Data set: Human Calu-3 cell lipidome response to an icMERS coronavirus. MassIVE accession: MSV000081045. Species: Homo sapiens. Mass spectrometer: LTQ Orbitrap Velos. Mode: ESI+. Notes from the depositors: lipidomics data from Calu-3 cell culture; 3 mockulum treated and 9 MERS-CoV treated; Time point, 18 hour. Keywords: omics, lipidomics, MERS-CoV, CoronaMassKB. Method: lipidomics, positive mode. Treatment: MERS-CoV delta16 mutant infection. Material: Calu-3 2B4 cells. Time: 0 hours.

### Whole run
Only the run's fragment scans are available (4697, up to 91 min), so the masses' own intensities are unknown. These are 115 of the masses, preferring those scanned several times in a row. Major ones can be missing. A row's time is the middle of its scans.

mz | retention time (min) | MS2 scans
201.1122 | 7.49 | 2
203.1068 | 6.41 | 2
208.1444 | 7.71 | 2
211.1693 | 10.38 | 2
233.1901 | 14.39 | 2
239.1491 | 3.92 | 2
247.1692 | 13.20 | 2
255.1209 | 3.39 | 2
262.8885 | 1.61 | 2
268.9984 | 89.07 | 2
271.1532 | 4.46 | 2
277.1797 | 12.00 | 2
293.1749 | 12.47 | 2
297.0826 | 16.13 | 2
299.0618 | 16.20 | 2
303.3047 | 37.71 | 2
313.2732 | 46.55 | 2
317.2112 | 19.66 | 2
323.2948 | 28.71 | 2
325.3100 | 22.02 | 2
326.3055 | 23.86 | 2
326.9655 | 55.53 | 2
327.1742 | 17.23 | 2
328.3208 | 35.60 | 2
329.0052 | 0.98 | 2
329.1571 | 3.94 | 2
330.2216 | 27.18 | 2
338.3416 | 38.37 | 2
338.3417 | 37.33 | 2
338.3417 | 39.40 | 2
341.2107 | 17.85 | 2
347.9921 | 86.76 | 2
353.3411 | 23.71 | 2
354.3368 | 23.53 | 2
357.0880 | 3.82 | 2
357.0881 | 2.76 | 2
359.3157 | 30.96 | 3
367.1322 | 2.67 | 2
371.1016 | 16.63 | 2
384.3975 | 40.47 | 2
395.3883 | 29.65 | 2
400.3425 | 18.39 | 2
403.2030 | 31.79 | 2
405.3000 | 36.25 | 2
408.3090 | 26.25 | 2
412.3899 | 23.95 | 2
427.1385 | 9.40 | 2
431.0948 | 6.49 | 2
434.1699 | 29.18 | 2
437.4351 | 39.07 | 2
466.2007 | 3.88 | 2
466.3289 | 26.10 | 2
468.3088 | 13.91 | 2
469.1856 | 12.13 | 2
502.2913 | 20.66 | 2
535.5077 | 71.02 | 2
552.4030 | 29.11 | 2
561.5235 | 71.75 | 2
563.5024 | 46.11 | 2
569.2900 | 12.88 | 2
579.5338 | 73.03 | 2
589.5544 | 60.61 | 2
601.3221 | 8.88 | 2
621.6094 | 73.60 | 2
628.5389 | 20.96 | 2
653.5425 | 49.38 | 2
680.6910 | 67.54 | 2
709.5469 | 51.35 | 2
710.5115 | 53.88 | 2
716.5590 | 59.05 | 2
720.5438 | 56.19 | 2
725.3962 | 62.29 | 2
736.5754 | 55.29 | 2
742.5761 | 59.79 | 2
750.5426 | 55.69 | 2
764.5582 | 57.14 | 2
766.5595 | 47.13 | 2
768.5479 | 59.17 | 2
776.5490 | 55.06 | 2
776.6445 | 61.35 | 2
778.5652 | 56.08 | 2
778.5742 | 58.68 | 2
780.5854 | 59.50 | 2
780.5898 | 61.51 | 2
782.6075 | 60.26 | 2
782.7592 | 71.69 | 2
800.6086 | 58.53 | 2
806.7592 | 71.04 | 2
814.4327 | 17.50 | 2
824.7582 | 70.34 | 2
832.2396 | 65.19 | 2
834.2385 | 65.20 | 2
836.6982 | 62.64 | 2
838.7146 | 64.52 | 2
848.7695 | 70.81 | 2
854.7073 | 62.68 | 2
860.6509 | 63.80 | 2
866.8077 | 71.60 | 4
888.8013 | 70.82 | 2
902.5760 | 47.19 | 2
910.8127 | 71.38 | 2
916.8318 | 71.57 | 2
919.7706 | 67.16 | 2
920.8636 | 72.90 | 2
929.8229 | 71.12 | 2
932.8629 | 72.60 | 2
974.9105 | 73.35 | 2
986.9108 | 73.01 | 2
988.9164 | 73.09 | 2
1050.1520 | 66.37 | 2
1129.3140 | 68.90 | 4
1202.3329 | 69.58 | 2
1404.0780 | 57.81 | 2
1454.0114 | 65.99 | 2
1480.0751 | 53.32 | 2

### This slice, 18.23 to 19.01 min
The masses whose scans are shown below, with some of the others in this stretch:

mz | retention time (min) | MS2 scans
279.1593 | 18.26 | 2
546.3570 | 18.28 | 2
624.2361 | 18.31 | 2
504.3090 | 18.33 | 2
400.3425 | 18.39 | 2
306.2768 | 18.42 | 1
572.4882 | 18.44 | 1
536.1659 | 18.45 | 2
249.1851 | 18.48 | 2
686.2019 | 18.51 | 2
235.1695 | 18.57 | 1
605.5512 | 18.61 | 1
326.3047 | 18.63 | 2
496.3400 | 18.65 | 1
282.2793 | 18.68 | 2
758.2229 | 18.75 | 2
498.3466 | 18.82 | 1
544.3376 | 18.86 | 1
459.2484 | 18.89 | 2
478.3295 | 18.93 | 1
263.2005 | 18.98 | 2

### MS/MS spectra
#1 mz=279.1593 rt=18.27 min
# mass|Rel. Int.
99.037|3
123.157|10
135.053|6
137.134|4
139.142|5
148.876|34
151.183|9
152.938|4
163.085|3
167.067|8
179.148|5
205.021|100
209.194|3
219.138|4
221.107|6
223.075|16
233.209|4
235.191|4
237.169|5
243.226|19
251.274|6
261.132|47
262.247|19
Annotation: Composition C16H23O4+; not identified further. This scan alone may not settle the call. Much of the strong signal is not assigned to this ion.

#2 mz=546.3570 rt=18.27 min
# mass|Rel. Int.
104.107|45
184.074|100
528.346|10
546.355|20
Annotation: lysophosphatidylcholine; LPC 20:3; C28H52NO7P; [M+H]+.
Peak formulas, by exact mass: 104.107 = C5H14NO+; 184.074 = C5H15NO4P+; 528.346 = C28H51NO6P+ (loss of H2O); 546.355 = C28H53NO7P+ (precursor)

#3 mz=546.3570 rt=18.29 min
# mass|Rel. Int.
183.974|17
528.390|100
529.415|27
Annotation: Composition C28H53NO7P+; not identified further. This scan alone may not settle the call. Much of the strong signal is not assigned to this ion.

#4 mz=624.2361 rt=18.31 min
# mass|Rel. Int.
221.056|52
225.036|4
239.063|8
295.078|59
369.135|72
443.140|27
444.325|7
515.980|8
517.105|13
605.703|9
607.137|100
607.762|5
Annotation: Reads as siloxane background ion. This scan alone may not settle the call.

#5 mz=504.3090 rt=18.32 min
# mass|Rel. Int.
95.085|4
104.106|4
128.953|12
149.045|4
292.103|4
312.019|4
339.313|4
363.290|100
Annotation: [M+H]+ of LPE 20:3, C25H46NO7P (rule-based lipid annotation).
Peak formulas, by exact mass: 95.085 = C7H11+; 363.290 = C23H39O3+

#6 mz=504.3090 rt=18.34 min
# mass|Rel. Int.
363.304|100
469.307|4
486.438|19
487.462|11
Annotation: Composition C25H47NO7P+; not identified further. This scan alone may not settle the call.
Peak formulas, by exact mass: 363.304 = C20H44O3P+

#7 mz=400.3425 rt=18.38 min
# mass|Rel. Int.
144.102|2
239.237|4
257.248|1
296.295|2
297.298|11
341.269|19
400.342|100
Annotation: Composition C23H46NO4+; not identified further.
Peak formulas, by exact mass: 144.102 = C7H14NO2+; 239.237 = C16H31O+; 257.248 = C16H33O2+; 296.295 = C19H38NO+; 341.269 = C20H37O4+ (loss of C3H9N); 400.342 = C23H46NO4+ (precursor)

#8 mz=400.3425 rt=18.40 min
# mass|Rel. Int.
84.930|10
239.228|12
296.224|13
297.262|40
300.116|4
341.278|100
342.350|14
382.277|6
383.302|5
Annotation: Tentative composition C23H46NO4+.

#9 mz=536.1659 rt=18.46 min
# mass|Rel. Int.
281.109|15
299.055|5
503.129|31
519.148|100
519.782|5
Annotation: Reads as siloxane background ion. This scan alone may not settle the call.

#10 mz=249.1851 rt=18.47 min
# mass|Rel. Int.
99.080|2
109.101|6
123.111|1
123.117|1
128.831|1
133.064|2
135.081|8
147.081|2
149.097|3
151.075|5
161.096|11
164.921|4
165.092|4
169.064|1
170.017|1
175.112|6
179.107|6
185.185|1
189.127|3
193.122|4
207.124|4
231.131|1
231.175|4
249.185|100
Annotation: Composition C16H25O2+; not identified further.
Peak formulas, by exact mass: 99.080 = C6H11O+; 109.101 = C8H13+; 123.117 = C9H15+; 133.064 = C9H9O+; 135.081 = C9H11O+; 147.081 = C10H11O+; 149.097 = C10H13O+; 151.075 = C9H11O2+ (loss of C7H14); 161.096 = C11H13O+ (loss of C5H12O); 165.092 = C10H13O2+ (loss of C6H12); 175.112 = C12H15O+ (loss of C4H10O); 179.107 = C11H15O2+ (loss of C5H10); 189.127 = C13H17O+ (loss of C3H8O); 193.122 = C12H17O2+ (loss of C4H8); 231.175 = C16H23O+ (loss of H2O); 249.185 = C16H25O2+ (precursor)

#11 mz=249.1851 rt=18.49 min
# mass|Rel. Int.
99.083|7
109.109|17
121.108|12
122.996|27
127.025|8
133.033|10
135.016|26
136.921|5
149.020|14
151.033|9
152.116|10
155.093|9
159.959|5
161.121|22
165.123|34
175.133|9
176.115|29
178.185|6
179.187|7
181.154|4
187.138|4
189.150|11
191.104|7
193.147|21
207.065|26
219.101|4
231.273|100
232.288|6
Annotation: Composition C16H25O2+; not identified further. This scan alone may not settle the call. Much of the strong signal is not assigned to this ion.

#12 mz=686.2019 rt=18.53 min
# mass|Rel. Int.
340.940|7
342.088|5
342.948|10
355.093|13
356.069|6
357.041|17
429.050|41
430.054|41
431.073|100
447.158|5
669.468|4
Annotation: Reads as siloxane background ion. This scan alone may not settle the call.

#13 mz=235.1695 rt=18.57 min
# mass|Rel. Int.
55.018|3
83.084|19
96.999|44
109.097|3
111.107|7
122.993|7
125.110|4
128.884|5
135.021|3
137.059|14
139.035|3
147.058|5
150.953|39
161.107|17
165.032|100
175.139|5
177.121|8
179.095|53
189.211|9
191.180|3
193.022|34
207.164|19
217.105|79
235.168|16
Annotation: Composition C15H23O2+; not identified further. This scan alone may not settle the call. Much of the strong signal is not assigned to this ion.

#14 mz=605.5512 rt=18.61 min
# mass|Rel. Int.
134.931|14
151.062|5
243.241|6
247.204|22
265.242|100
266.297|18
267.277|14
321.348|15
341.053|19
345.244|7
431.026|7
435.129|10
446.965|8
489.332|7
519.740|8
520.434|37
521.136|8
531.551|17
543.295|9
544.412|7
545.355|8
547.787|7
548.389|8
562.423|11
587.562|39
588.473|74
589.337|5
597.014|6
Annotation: Tentative composition C39H73O4+. This scan alone may not settle the call.

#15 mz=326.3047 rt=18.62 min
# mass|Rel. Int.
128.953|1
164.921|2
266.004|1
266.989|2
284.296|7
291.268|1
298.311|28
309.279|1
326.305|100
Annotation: Composition C20H40NO2+; not identified further.
Peak formulas, by exact mass: 284.296 = C18H38NO+ (loss of C2H2O); 298.311 = C19H40NO+ (loss of CO); 309.279 = C20H37O2+ (loss of NH3); 326.305 = C20H40NO2+ (precursor)

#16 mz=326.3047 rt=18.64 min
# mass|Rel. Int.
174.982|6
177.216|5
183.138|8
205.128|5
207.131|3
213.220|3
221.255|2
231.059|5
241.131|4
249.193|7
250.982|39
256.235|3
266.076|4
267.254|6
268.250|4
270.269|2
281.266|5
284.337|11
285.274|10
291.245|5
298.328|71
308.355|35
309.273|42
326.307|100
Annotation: Tentative composition C20H40NO2+.

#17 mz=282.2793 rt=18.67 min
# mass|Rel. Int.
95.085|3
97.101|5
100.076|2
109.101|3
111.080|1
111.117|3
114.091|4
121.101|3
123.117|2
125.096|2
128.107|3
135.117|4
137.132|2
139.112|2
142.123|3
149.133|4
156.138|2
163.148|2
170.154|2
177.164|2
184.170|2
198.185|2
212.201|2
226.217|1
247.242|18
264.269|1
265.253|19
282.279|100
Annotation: Tentatively the lipid FA 18:1 amide (C18H35NO, [M+H]+).
Peak formulas, by exact mass: 95.085 = C7H11+; 97.101 = C7H13+; 100.076 = C5H10NO+; 109.101 = C8H13+; 111.080 = C7H11O+; 111.117 = C8H15+; 114.091 = C6H12NO+; 121.101 = C9H13+; 123.117 = C9H15+; 125.096 = C8H13O+; 128.107 = C7H14NO+; 135.117 = C10H15+; 137.132 = C10H17+; 139.112 = C9H15O+; 142.123 = C8H16NO+; 149.133 = C11H17+; 156.138 = C9H18NO+; 170.154 = C10H20NO+; 184.170 = C11H22NO+ (loss of C7H14); 198.185 = C12H24NO+ (loss of C6H12); 212.201 = C13H26NO+ (loss of C5H10); 226.217 = C14H28NO+ (loss of C4H8); 247.242 = C18H31+ (loss of H2O + NH3); 264.269 = C18H34N+ (loss of H2O); 265.253 = C18H33O+ (loss of NH3); 282.279 = C18H36NO+ (precursor)

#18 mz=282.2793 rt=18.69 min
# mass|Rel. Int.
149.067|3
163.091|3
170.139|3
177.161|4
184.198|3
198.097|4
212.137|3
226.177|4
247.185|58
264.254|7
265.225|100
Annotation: Tentative composition C18H36NO+. Much of the strong signal is not assigned to this ion.

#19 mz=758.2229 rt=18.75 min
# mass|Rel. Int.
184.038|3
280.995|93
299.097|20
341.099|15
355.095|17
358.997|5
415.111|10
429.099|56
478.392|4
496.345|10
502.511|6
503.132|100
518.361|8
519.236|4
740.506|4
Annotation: Reads as siloxane background ion. This scan alone may not settle the call.

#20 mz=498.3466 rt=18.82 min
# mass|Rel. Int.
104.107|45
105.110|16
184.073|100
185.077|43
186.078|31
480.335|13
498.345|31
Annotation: Tentative composition C24H51NO7P+. What was isolated is the M+2 isotope of that ion.

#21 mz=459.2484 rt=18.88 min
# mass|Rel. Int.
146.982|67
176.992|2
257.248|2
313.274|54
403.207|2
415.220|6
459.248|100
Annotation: Tentatively C=COP(=O)(O)OCC(O)COC(=O)CCCCCCCCCCCCCCC or a related isomer (C21H41O7P, [M+Na]+).
Peak formulas, by exact mass: 146.982 = C2H5NaO4P+; 313.274 = C19H37O3+; 415.220 = C19H37NaO6P+ (loss of C2H4O); 459.248 = C21H41NaO7P+ (precursor)
Candidates for C21H41O7P [M+Na]+, with the chance of each: C=COP(=O)(O)OCC(O)COC(=O)CCCCCCCCCCCCCCC: 25%; CCCCCCCCCCCCCCCC(=O)OCC(O)COP1(=O)OCCO1 (in silico): 10%; something else: 65%

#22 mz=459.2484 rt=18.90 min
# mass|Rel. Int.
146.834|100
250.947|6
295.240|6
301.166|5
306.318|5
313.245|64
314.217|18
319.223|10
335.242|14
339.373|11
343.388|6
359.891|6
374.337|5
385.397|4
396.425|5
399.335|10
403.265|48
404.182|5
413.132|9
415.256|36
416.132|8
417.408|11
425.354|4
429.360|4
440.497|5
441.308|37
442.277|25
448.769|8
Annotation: Tentative composition C21H41NaO7P+. This scan alone may not settle the call.

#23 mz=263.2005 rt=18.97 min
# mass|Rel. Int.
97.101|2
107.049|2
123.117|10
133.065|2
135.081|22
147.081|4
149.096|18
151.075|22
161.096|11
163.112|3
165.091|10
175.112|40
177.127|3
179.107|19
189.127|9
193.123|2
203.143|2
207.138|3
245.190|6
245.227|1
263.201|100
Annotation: Composition C17H27O2+; not identified further.
Peak formulas, by exact mass: 97.101 = C7H13+; 107.049 = C7H7O+; 123.117 = C9H15+; 133.065 = C9H9O+; 135.081 = C9H11O+; 147.081 = C10H11O+; 149.096 = C10H13O+; 151.075 = C9H11O2+; 161.096 = C11H13O+; 163.112 = C11H15O+; 165.091 = C10H13O2+ (loss of C7H14); 175.112 = C12H15O+ (loss of C5H12O); 177.127 = C12H17O+ (loss of C5H10O); 179.107 = C11H15O2+ (loss of C6H12); 189.127 = C13H17O+ (loss of C4H10O); 193.123 = C12H17O2+ (loss of C5H10); 203.143 = C14H19O+ (loss of C3H8O); 207.138 = C13H19O2+ (loss of C4H8); 245.190 = C17H25O+ (loss of H2O); 263.201 = C17H27O2+ (precursor)

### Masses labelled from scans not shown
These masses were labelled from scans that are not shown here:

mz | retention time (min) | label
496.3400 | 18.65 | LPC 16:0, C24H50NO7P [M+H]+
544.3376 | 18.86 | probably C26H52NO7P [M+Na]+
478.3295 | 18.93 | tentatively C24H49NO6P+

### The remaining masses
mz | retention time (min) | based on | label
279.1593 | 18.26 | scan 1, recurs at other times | probably C16H23O4+ (the spectrum may be mixed) (perhaps background, or a peak's tail)
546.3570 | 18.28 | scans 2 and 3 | LPC 20:3, C28H52NO7P [M+H]+
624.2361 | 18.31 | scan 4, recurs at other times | probably a siloxane background ion (perhaps background, or a peak's tail)
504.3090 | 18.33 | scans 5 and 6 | LPE 20:3, C25H46NO7P [M+H]+
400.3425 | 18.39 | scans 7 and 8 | C23H46NO4+
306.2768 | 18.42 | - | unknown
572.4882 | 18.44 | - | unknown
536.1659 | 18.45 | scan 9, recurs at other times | probably a siloxane background ion (perhaps background, or a peak's tail)
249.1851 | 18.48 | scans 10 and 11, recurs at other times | C16H25O2+ (perhaps background, or a peak's tail)
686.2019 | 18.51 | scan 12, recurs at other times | probably a siloxane background ion (perhaps background, or a peak's tail)
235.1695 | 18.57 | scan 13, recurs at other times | probably C15H23O2+ (the spectrum may be mixed) (perhaps background, or a peak's tail)
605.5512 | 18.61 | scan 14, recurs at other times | tentatively C39H73O4+ (perhaps background, or a peak's tail)
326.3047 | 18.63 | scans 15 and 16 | C20H40NO2+
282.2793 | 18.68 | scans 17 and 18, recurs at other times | tentatively FA 18:1 amide, C18H35NO [M+H]+, usually a lab contaminant (perhaps background, or a peak's tail)
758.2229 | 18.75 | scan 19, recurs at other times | probably a siloxane background ion (perhaps background, or a peak's tail)
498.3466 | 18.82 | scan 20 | perhaps an isotope peak of C24H51NO7P+
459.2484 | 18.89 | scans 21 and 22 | tentatively C=COP(=O)(O)OCC(O)COC(=O)CCCCCCCCCCCCCCC or an isomer, C21H41O7P [M+Na]+
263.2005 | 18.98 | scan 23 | C17H27O2+